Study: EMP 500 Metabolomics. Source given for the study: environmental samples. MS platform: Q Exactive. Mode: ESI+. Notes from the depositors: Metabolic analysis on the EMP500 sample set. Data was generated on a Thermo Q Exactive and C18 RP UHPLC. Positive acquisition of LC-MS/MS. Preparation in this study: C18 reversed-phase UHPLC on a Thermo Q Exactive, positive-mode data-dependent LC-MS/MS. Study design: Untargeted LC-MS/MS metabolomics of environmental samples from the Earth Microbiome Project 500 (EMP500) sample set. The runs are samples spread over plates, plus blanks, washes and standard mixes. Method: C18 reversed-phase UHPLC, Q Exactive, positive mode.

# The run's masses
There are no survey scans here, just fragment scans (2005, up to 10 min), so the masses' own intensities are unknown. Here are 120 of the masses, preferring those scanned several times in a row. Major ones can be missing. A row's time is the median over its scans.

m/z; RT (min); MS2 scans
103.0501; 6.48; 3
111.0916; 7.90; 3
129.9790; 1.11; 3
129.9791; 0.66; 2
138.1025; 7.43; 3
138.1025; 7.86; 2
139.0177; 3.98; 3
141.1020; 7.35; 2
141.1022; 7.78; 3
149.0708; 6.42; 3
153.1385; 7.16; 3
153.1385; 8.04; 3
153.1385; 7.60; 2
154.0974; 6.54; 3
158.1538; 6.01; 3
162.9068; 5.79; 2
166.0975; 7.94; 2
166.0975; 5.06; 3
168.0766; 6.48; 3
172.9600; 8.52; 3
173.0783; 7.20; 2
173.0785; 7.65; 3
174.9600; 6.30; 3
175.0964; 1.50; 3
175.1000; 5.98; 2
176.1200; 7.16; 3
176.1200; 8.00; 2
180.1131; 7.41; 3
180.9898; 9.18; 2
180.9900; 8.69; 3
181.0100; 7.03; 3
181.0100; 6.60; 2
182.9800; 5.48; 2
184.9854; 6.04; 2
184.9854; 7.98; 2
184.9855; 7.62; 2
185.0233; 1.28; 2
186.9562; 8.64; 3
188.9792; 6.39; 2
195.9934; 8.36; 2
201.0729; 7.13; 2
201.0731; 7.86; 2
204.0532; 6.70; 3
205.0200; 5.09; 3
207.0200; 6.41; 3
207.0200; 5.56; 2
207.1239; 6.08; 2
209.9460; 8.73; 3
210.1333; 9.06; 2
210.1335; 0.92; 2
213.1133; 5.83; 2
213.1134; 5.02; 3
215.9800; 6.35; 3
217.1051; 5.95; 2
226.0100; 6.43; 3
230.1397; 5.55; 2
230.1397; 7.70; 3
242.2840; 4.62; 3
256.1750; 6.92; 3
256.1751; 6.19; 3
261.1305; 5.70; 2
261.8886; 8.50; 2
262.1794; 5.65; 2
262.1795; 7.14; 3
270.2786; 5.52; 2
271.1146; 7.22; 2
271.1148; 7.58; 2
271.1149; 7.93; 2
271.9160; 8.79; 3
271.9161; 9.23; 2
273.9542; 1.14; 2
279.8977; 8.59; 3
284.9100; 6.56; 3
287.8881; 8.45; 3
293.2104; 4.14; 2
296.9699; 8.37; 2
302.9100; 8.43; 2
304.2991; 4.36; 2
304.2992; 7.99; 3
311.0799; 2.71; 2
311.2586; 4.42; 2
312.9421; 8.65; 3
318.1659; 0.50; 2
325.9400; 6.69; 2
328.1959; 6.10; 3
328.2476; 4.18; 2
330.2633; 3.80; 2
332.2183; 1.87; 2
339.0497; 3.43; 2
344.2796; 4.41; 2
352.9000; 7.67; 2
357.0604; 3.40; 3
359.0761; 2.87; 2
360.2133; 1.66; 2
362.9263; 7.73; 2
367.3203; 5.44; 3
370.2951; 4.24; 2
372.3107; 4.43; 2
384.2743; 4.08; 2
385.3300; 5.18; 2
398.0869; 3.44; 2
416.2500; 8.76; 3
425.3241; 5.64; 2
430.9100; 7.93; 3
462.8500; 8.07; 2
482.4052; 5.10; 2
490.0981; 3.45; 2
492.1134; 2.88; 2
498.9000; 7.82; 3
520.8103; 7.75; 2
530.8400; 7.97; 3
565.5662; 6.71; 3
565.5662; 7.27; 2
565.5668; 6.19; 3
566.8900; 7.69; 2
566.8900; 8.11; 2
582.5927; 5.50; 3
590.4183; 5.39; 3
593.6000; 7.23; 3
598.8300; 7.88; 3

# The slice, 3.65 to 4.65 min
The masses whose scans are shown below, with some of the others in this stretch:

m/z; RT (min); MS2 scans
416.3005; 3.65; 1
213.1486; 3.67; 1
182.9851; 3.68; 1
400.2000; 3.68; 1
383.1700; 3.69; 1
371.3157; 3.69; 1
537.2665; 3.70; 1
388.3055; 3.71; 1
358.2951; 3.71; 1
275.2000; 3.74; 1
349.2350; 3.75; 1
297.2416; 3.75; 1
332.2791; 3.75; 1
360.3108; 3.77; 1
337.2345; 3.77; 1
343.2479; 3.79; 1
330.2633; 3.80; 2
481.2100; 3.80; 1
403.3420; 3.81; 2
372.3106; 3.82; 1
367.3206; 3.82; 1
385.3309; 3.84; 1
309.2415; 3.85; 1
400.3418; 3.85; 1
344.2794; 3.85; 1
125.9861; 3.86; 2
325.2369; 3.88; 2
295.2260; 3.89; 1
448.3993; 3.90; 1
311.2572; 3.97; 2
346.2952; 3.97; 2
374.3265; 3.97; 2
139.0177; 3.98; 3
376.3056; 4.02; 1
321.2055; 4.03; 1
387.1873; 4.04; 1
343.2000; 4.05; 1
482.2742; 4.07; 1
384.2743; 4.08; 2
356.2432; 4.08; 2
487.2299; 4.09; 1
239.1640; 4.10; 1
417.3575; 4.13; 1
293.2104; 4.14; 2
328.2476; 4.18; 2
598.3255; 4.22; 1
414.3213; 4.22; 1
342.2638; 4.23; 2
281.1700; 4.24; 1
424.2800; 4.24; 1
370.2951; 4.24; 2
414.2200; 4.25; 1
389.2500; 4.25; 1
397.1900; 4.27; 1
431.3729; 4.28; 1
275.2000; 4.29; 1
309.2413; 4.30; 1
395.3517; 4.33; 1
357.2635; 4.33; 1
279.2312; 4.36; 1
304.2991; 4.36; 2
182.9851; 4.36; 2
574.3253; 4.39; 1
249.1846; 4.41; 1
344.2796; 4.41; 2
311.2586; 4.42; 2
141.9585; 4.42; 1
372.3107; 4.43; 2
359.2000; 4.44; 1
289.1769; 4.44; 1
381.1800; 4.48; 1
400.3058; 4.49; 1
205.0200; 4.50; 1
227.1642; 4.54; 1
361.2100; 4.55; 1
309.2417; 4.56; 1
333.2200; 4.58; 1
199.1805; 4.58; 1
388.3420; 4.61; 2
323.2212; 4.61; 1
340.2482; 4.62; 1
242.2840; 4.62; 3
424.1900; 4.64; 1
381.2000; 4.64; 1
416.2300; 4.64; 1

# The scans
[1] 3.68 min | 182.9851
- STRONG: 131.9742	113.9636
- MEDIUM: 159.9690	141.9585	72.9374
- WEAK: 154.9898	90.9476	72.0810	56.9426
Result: Likely inorganic or metal-containing ion. Estimated probability 0.80.

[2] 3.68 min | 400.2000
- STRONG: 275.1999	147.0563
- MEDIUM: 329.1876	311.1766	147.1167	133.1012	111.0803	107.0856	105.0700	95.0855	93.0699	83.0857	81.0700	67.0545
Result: Small ions: 147.1167 C11H15+, 133.1012 C10H13+, 107.0856 C8H11+, 105.0700 C8H9+, 95.0855 C7H11+, 93.0699 C7H9+, 83.0857 C6H11+, 81.0700 C6H9+, 67.0545 C5H7+.

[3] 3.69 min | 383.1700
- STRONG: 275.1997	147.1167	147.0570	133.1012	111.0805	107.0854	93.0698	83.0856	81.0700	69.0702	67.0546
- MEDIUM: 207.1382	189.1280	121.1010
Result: Ion formula probably C19H27O8+. This spectrum alone may not be enough to confirm it. Estimated probability 0.55.
Assigned peaks:
67.0546 = C5H7+
69.0702 = C5H9+
81.0700 = C6H9+
83.0856 = C6H11+
93.0698 = C7H9+
107.0854 = C8H11+
111.0805 = C7H11O+
121.1010 = C9H13+
133.1012 = C10H13+
147.1167 = C11H15+
189.1280 = C13H17O+
207.1382 = C13H19O2+

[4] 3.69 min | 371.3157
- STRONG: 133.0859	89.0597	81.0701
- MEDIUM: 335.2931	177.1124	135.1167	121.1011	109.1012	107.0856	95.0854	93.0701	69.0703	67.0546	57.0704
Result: Ion formula probably C22H43O4+. Estimated probability 0.62.
Assigned peaks:
57.0704 = C4H9+
67.0546 = C5H7+
69.0703 = C5H9+
81.0701 = C6H9+
93.0701 = C7H9+
95.0854 = C7H11+
107.0856 = C8H11+
109.1012 = C8H13+
121.1011 = C9H13+
135.1167 = C10H15+
335.2931 = C22H39O2+ loss of 2 H2O

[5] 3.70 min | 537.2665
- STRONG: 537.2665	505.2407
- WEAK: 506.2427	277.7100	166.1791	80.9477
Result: Ion formula probably C26H42NaO10+. Estimated probability 0.68.
Assigned peaks:
505.2407 = C25H38NaO9+ loss of CH4O
537.2665 = precursor

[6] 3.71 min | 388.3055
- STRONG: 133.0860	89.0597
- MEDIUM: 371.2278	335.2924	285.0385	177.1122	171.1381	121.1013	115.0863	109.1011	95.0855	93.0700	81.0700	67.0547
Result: Ion C21H42NO5+, likely [M+NH4]+ of C21H38O5; structure open. Estimated probability 0.89.
Assigned peaks:
67.0547 = C5H7+
81.0700 = C6H9+
93.0700 = C7H9+
95.0855 = C7H11+
109.1011 = C8H13+
121.1013 = C9H13+
171.1381 = C10H19O2+

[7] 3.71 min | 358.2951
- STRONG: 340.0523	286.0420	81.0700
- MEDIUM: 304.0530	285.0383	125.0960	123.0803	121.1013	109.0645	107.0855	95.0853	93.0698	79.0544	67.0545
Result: Ion formula C20H40NO4+; adduct and structure open. This scan alone may not settle the call. Estimated probability 0.91.
Assigned peaks:
67.0545 = C5H7+
79.0544 = C6H7+
81.0700 = C6H9+
93.0698 = C7H9+
95.0853 = C7H11+
107.0855 = C8H11+
109.0645 = C7H9O+
121.1013 = C9H13+
123.0803 = C8H11O+
125.0960 = C8H13O+

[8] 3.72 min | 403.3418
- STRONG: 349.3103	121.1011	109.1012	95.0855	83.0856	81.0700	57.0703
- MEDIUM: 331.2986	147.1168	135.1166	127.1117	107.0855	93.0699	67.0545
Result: Ion C23H47O5+, likely [M+H]+ of C23H46O5; structure open. Estimated probability 0.96.
Assigned peaks:
57.0703 = C4H9+
67.0545 = C5H7+
81.0700 = C6H9+
83.0856 = C6H11+
93.0699 = C7H9+
95.0855 = C7H11+
107.0855 = C8H11+
109.1012 = C8H13+
121.1011 = C9H13+
127.1117 = C8H15O+
135.1166 = C10H15+
147.1168 = C11H15+
331.2986 = C23H39O+
349.3103 = C23H41O2+ loss of 3 H2O

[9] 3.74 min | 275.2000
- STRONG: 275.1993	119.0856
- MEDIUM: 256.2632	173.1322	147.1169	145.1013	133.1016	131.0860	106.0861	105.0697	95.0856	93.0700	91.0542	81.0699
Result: Small ions: 173.1322 C13H17+, 147.1169 C11H15+, 145.1013 C11H13+, 133.1016 C10H13+, 131.0860 C10H11+, 119.0856 C9H11+, 105.0697 C8H9+, 95.0856 C7H11+, 93.0700 C7H9+, 91.0542 C7H7+, 81.0699 C6H9+.

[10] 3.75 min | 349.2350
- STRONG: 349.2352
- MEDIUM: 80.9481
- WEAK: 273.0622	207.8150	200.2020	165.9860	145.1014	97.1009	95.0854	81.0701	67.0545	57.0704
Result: Small ions: 145.1014 C11H13+, 97.1009 C7H13+, 95.0854 C7H11+, 81.0701 C6H9+, 67.0545 C5H7+, 57.0704 C4H9+.

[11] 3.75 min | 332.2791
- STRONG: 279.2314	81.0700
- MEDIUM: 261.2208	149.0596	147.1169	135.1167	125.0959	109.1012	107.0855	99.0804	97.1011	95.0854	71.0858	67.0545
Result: Ion C18H38NO4+, likely [M+NH4]+ of C18H34O4; structure open. Estimated probability 0.95.
Assigned peaks:
67.0545 = C5H7+
71.0858 = C5H11+
81.0700 = C6H9+
95.0854 = C7H11+
97.1011 = C7H13+
99.0804 = C6H11O+
107.0855 = C8H11+
109.1012 = C8H13+
125.0959 = C8H13O+
135.1167 = C10H15+
147.1169 = C11H15+
261.2208 = C18H29O+
279.2314 = C18H31O2+ loss of 2 H2O + NH3

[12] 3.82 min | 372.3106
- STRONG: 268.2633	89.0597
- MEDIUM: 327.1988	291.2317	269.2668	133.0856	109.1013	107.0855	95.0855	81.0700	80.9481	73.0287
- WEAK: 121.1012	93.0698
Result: Ion formula C21H42NO4+; adduct and structure open. Estimated probability 0.98.
Assigned peaks:
73.0287 = C3H5O2+
81.0700 = C6H9+
93.0698 = C7H9+
95.0855 = C7H11+
107.0855 = C8H11+
109.1013 = C8H13+
121.1012 = C9H13+
268.2633 = C17H34NO+
291.2317 = C19H31O2+

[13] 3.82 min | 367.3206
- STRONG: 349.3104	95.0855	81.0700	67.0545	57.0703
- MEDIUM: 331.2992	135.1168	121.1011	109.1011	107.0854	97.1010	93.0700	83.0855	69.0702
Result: Appears at about the same time as scan 8, and together they fit one molecule, C23H46O5, as [M+H]+ there and [M+H-2H2O]+ here. That would make the ion C23H43O3+.
Assigned peaks:
57.0703 = C4H9+
67.0545 = C5H7+
69.0702 = C5H9+
81.0700 = C6H9+
83.0855 = C6H11+
93.0700 = C7H9+
95.0855 = C7H11+
97.1010 = C7H13+
107.0854 = C8H11+
109.1011 = C8H13+
121.1011 = C9H13+
135.1168 = C10H15+
331.2992 = C23H39O+ loss of 2 H2O
349.3104 = C23H41O2+ loss of H2O

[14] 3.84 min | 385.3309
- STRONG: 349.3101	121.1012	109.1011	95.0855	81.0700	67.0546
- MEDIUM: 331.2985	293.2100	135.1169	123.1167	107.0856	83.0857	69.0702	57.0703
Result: Appears at about the same time as scan 8, and together they fit one molecule, C23H46O5, as [M+H]+ there and [M+H-H2O]+ here. That would make the ion C23H45O4+.
Assigned peaks:
57.0703 = C4H9+
67.0546 = C5H7+
69.0702 = C5H9+
81.0700 = C6H9+
83.0857 = C6H11+
95.0855 = C7H11+
107.0856 = C8H11+
109.1011 = C8H13+
121.1012 = C9H13+
123.1167 = C9H15+
135.1169 = C10H15+

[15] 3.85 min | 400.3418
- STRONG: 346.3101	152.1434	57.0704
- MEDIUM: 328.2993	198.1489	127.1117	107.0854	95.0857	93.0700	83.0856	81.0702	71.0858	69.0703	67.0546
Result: Ion formula C23H46NO4+; adduct and structure open. Estimated probability 0.97.
Assigned peaks:
57.0704 = C4H9+
67.0546 = C5H7+
69.0703 = C5H9+
71.0858 = C5H11+
81.0702 = C6H9+
83.0856 = C6H11+
93.0700 = C7H9+
95.0857 = C7H11+
107.0854 = C8H11+
127.1117 = C8H15O+
152.1434 = C10H18N+
198.1489 = C11H20NO2+
328.2993 = C23H38N+
346.3101 = C23H40NO+ loss of 3 H2O

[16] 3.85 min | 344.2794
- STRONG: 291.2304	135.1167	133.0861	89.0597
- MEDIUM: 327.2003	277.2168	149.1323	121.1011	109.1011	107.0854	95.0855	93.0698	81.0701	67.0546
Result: Ion C19H38NO4+, likely [M+NH4]+ of C19H34O4; structure open. Estimated probability 0.91.
Assigned peaks:
67.0546 = C5H7+
81.0701 = C6H9+
93.0698 = C7H9+
95.0855 = C7H11+
107.0854 = C8H11+
109.1011 = C8H13+
121.1011 = C9H13+
135.1167 = C10H15+
149.1323 = C11H17+
277.2168 = C18H29O2+

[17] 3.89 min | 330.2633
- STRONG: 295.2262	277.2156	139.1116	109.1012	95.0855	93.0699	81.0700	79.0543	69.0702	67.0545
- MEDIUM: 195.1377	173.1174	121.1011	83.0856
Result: Ion C18H36NO4+, likely [M+NH4]+ of C18H32O4; structure open. Estimated probability 0.99.
Assigned peaks:
67.0545 = C5H7+
69.0702 = C5H9+
79.0543 = C6H7+
81.0700 = C6H9+
83.0856 = C6H11+
93.0699 = C7H9+
95.0855 = C7H11+
109.1012 = C8H13+
121.1011 = C9H13+
139.1116 = C9H15O+
173.1174 = C9H17O3+
277.2156 = C18H29O2+ loss of 2 H2O + NH3
295.2262 = C18H31O3+ loss of H2O + NH3

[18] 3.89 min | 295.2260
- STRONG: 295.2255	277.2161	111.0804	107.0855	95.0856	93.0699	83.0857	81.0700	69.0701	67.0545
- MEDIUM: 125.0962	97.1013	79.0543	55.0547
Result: Ion formula C18H31O3+; adduct and structure open. Estimated probability 1.00.
Assigned peaks:
55.0547 = C4H7+
67.0545 = C5H7+
69.0701 = C5H9+
79.0543 = C6H7+
81.0700 = C6H9+
83.0857 = C6H11+
93.0699 = C7H9+
95.0856 = C7H11+
97.1013 = C7H13+
107.0855 = C8H11+
111.0804 = C7H11O+
125.0962 = C8H13O+
277.2161 = C18H29O2+ loss of H2O
295.2255 = precursor

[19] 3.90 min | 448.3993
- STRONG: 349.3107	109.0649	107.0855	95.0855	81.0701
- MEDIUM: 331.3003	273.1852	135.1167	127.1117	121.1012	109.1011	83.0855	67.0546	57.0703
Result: Candidate ion formulas, none certain: C25H54NO5+ 0.80. Assuming C25H54NO5+: fragment formulas: 349.3107 C23H41O2+, 331.3003 C23H39O+, 135.1167 C10H15+, 127.1117 C8H15O+, 121.1012 C9H13+, 109.1011 C8H13+, 109.0649 C7H9O+, 107.0855 C8H11+, 95.0855 C7H11+, 83.0855 C6H11+, 81.0701 C6H9+, 67.0546 C5H7+, 57.0703 C4H9+.

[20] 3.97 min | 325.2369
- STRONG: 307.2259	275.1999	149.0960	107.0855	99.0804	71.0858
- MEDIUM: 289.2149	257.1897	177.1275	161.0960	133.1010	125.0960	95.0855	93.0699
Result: Ion C19H33O4+, likely [M+H]+ of C19H32O4; structure open. Estimated probability 0.77.
Assigned peaks:
71.0858 = C5H11+
93.0699 = C7H9+
95.0855 = C7H11+
99.0804 = C6H11O+
107.0855 = C8H11+
125.0960 = C8H13O+
133.1010 = C10H13+
149.0960 = C10H13O+
161.0960 = C11H13O+
177.1275 = C12H17O+
257.1897 = C18H25O+
275.1999 = C18H27O2+
289.2149 = C19H29O2+ loss of 2 H2O
307.2259 = C19H31O3+ loss of H2O

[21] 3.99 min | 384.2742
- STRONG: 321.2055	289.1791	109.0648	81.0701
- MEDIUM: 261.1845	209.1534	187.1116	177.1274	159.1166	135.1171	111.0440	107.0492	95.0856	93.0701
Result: Ion C21H38NO5+, likely [M+NH4]+ of C21H34O5; structure open. Estimated probability 0.92.
Assigned peaks:
81.0701 = C6H9+
93.0701 = C7H9+
95.0856 = C7H11+
107.0492 = C7H7O+
109.0648 = C7H9O+
111.0440 = C6H7O2+
135.1171 = C10H15+
159.1166 = C12H15+
177.1274 = C12H17O+
187.1116 = C13H15O+
209.1534 = C13H21O2+
289.1791 = C18H25O3+
321.2055 = C19H29O4+

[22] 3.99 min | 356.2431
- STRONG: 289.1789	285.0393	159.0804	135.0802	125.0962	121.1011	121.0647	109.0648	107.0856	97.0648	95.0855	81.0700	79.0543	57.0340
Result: Ion C19H34NO5+, likely [M+NH4]+ of C19H30O5; structure open. Estimated probability 0.99.
Assigned peaks:
57.0340 = C3H5O+
79.0543 = C6H7+
81.0700 = C6H9+
95.0855 = C7H11+
97.0648 = C6H9O+
107.0856 = C8H11+
109.0648 = C7H9O+
121.0647 = C8H9O+
121.1011 = C9H13+
125.0962 = C8H13O+
135.0802 = C9H11O+
159.0804 = C11H11O+
289.1789 = C18H25O3+

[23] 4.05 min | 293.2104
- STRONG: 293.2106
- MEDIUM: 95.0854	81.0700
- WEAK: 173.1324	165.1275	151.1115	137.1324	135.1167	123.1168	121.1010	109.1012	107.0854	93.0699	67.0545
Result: Ion formula C18H29O3+; adduct and structure open. Possibly formed in the source. Estimated probability 1.00.
Assigned peaks:
67.0545 = C5H7+
81.0700 = C6H9+
93.0699 = C7H9+
95.0854 = C7H11+
107.0854 = C8H11+
109.1012 = C8H13+
121.1010 = C9H13+
123.1168 = C9H15+
135.1167 = C10H15+
137.1324 = C10H17+
151.1115 = C10H15O+
165.1275 = C11H17O+
173.1324 = C13H17+
293.2106 = precursor

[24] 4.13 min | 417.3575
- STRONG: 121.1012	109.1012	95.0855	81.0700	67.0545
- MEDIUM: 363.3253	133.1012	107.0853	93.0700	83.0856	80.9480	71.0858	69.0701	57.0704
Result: Ion C24H49O5+, likely [M+H]+ of C24H48O5; structure open. Estimated probability 0.80.
Assigned peaks:
57.0704 = C4H9+
67.0545 = C5H7+
69.0701 = C5H9+
71.0858 = C5H11+
81.0700 = C6H9+
83.0856 = C6H11+
93.0700 = C7H9+
95.0855 = C7H11+
107.0853 = C8H11+
109.1012 = C8H13+
121.1012 = C9H13+
133.1012 = C10H13+
363.3253 = C24H43O2+ loss of 3 H2O

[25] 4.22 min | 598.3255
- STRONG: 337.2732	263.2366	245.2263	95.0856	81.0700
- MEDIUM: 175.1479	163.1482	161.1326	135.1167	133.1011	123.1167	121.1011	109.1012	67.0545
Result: Tentatively the lipid SQMG 18:2 (C27H48O11S, [M+NH4]+). Estimated probability 0.57.
Assigned peaks:
67.0545 = C5H7+
81.0700 = C6H9+
95.0856 = C7H11+
109.1012 = C8H13+
121.1011 = C9H13+
123.1167 = C9H15+
133.1011 = C10H13+
135.1167 = C10H15+
161.1326 = C12H17+
163.1482 = C12H19+
175.1479 = C13H19+
245.2263 = C18H29+
263.2366 = C18H31O+
337.2732 = C21H37O3+

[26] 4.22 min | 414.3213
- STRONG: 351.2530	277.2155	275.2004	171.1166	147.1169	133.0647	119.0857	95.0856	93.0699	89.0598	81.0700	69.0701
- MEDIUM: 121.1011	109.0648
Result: Ion C23H44NO5+, likely [M+NH4]+ of C23H40O5; structure open. This scan alone may not settle the call. Estimated probability 0.90.
Assigned peaks:
69.0701 = C5H9+
81.0700 = C6H9+
93.0699 = C7H9+
95.0856 = C7H11+
109.0648 = C7H9O+
119.0857 = C9H11+
121.1011 = C9H13+
133.0647 = C9H9O+
147.1169 = C11H15+
171.1166 = C13H15+
351.2530 = C21H35O4+
Possible structures for C23H40O5 [M+NH4]+ (probability):
Pimilprost, CCCCC(C)CC(O)C=CC1C(O)CC2CC(CCOCC(=O)OC)CC21 (0.11)
CCCCC(C)CC(O)C=CC1C(O)CC(=O)C1CCCCCCC(=O)OC (0.03)
something else (0.86)

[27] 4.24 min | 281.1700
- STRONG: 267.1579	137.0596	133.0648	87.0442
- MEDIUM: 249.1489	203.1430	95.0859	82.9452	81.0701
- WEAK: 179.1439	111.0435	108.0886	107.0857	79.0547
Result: Small ions: 107.0857 C8H11+, 95.0859 C7H11+, 87.0442 C4H7O2+, 81.0701 C6H9+, 79.0547 C6H7+.

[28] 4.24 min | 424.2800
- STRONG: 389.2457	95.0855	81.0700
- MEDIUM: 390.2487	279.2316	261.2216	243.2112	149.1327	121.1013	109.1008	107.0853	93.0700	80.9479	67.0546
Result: Small ions: 149.1327 C11H17+, 121.1013 C9H13+, 109.1008 C8H13+, 107.0853 C8H11+, 95.0855 C7H11+, 93.0700 C7H9+, 81.0700 C6H9+, 67.0546 C5H7+. Candidate ion formulas, none certain: C20H43NO6P+ 0.19.

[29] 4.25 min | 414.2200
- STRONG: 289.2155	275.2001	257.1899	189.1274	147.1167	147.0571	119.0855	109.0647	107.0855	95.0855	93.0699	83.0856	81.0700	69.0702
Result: Ion formula probably C23H32N3O2S+. Estimated probability 0.69.
Assigned peaks:
69.0702 = C5H9+
81.0700 = C6H9+
83.0856 = C6H11+
93.0699 = C7H9+
95.0855 = C7H11+
107.0855 = C8H11+
109.0647 = C7H9O+
119.0855 = C9H11+
147.1167 = C11H15+
189.1274 = C13H17O+
257.1899 = C18H25O+
275.2001 = C18H27O2+
289.2155 = C19H29O2+

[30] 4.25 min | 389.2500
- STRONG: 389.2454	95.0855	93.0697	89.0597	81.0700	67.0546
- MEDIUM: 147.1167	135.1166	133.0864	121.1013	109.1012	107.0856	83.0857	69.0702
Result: Small ions: 147.1167 C11H15+, 135.1166 C10H15+, 133.0864 C6H13O3+, 121.1013 C9H13+, 109.1012 C8H13+, 107.0856 C8H11+, 95.0855 C7H11+, 93.0697 C7H9+, 89.0597 C4H9O2+, 83.0857 C6H11+, 81.0700 C6H9+, 69.0702 C5H9+, 67.0546 C5H7+. Candidate ion formulas, none certain: C18H38NaO7+ 0.13.

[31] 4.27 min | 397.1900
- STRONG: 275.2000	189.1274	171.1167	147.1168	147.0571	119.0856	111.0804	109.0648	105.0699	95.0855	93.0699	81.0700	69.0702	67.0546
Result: Small ions: 171.1167 C13H15+, 147.1168 C11H15+, 119.0856 C9H11+, 111.0804 C7H11O+, 109.0648 C7H9O+, 105.0699 C8H9+, 95.0855 C7H11+, 93.0699 C7H9+, 81.0700 C6H9+, 69.0702 C5H9+, 67.0546 C5H7+.

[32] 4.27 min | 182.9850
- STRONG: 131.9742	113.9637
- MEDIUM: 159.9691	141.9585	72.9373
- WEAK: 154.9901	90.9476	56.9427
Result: Likely inorganic or metal-containing ion. Estimated probability 0.80.

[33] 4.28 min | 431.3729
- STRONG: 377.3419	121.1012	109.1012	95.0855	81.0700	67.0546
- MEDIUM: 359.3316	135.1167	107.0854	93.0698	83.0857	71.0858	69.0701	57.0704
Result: Ion C25H51O5+; neutral C25H50O5, RDBE 1; structure open.
Assigned peaks:
57.0704 = C4H9+
67.0546 = C5H7+
69.0701 = C5H9+
71.0858 = C5H11+
81.0700 = C6H9+
83.0857 = C6H11+
93.0698 = C7H9+
95.0855 = C7H11+
107.0854 = C8H11+
109.1012 = C8H13+
121.1012 = C9H13+
135.1167 = C10H15+
359.3316 = C25H43O+
377.3419 = C25H45O2+ loss of 3 H2O

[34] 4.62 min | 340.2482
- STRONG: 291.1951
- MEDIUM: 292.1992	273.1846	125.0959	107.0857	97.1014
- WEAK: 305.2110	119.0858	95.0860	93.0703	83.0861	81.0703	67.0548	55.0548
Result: Tentatively the lipid FA 18:4;O2 methyl ester (C19H30O4, [M+NH4]+). Estimated probability 0.55.
Assigned peaks:
55.0548 = C4H7+
67.0548 = C5H7+
81.0703 = C6H9+
83.0861 = C6H11+
93.0703 = C7H9+
95.0860 = C7H11+
97.1014 = C7H13+
107.0857 = C8H11+
119.0858 = C9H11+
125.0959 = C8H13O+
273.1846 = C18H25O2+
291.1951 = C18H27O3+
305.2110 = C19H29O3+ loss of H2O + NH3

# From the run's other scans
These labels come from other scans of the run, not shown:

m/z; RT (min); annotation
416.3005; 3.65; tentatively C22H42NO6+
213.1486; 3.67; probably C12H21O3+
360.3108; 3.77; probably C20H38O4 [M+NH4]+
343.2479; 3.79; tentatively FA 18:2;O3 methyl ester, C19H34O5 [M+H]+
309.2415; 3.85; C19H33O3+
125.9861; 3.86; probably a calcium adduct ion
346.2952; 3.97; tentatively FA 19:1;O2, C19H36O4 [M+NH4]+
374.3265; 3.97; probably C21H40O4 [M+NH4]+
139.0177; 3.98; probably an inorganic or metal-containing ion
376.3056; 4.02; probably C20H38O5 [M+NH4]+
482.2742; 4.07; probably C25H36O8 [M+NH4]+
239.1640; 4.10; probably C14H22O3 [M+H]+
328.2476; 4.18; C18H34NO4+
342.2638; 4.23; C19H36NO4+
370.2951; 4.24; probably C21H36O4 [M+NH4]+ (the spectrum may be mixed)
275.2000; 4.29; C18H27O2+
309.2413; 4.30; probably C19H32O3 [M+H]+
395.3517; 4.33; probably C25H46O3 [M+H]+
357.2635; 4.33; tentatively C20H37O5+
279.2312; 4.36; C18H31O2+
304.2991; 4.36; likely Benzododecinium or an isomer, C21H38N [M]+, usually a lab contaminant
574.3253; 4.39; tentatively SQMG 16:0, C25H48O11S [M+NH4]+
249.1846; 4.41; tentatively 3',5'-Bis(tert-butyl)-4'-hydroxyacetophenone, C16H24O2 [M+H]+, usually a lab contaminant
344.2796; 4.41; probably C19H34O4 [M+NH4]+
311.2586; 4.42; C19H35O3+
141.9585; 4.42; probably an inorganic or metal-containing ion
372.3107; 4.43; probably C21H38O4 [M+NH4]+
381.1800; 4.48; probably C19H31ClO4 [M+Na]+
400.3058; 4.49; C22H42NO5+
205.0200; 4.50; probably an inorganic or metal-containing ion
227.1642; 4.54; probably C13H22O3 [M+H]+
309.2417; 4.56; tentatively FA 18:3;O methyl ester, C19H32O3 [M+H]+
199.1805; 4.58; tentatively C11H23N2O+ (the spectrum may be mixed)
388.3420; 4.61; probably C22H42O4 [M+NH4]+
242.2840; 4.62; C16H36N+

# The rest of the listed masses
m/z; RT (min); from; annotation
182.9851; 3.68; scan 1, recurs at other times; probably an inorganic or metal-containing ion (perhaps background, or a peak's tail)
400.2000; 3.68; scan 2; unassigned
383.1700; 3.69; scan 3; tentatively C19H27O8+
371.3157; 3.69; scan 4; tentatively C22H43O4+
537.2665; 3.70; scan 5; tentatively C26H42NaO10+
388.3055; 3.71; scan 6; probably C21H38O5 [M+NH4]+
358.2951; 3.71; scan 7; probably C20H40NO4+
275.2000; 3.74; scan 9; unassigned
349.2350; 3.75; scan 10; unassigned
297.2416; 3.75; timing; probably [M+H-H2O]+ of the molecule that gives 332.2791 (C18H34O4)
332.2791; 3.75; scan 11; probably C18H34O4 [M+NH4]+
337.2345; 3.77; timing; probably [M+Na]+ of the molecule that gives 332.2791 (C18H34O4)
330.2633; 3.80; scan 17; probably C18H32O4 [M+NH4]+
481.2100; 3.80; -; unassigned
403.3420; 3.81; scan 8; probably C23H46O5 [M+H]+
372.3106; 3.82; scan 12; C21H42NO4+
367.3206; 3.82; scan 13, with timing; probably [M+H-2H2O]+ of the molecule that gives 403.3420 (C23H46O5)
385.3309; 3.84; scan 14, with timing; probably [M+H-H2O]+ of the molecule that gives 403.3420 (C23H46O5)
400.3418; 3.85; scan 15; C23H46NO4+
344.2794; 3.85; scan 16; probably C19H34O4 [M+NH4]+
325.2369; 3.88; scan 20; probably C19H32O4 [M+H]+
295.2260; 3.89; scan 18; C18H31O3+
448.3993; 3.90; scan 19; unassigned
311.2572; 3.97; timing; probably [M+H-H2O]+ of the molecule that gives 346.2952 (tentatively FA 19:1;O2)
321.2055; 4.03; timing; probably [M+H-H2O]+ of the molecule that gives 356.2432 (C19H30O5)
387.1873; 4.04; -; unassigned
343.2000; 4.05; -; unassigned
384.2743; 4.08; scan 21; probably C21H34O5 [M+NH4]+
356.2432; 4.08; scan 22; probably C19H30O5 [M+NH4]+
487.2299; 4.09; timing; probably [M+Na]+ of the molecule that gives 482.2742 (C25H36O8)
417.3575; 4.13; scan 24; probably C24H48O5 [M+H]+
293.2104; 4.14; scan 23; C18H29O3+
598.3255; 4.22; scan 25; tentatively SQMG 18:2, C27H48O11S [M+NH4]+
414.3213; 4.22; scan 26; probably C23H40O5 [M+NH4]+
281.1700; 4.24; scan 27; unassigned
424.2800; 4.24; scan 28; unassigned
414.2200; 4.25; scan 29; tentatively C23H32N3O2S+
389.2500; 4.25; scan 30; unassigned
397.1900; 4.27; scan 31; unassigned
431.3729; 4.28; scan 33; C25H51O5+
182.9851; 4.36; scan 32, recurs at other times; probably an inorganic or metal-containing ion (perhaps background, or a peak's tail)
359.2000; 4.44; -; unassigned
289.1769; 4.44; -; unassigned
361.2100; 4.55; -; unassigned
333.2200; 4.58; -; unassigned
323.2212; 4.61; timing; probably [M+H]+ of the molecule that gives 340.2482 (tentatively FA 18:4;O2 methyl ester)
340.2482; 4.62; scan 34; tentatively FA 18:4;O2 methyl ester, C19H30O4 [M+NH4]+
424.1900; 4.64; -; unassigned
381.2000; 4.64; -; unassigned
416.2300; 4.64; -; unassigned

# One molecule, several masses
- At 3.75 min, 3 masses probably come from one molecule, C18H34O4: 332.2791 [M+NH4]+, 337.2345 [M+Na]+ and 297.2416 [M+H-H2O]+.
- At 3.81 min, 3 masses probably come from one molecule, C23H46O5: 403.3420 [M+H]+, 385.3309 [M+H-H2O]+ and 367.3206 [M+H-2H2O]+.
- At 3.97 min, 2 masses probably come from one molecule, tentatively FA 19:1;O2 (C19H36O4): 346.2952 [M+NH4]+ and 311.2572 [M+H-H2O]+.
- At 4.07 min, 2 masses probably come from one molecule, C25H36O8: 482.2742 [M+NH4]+ and 487.2299 [M+Na]+.
- At 4.08 min, 2 masses probably come from one molecule, C19H30O5: 356.2432 [M+NH4]+ and 321.2055 [M+H-H2O]+.
- At 4.62 min, 2 masses probably come from one molecule, tentatively FA 18:4;O2 methyl ester (C19H30O4): 340.2482 [M+NH4]+ and 323.2212 [M+H]+.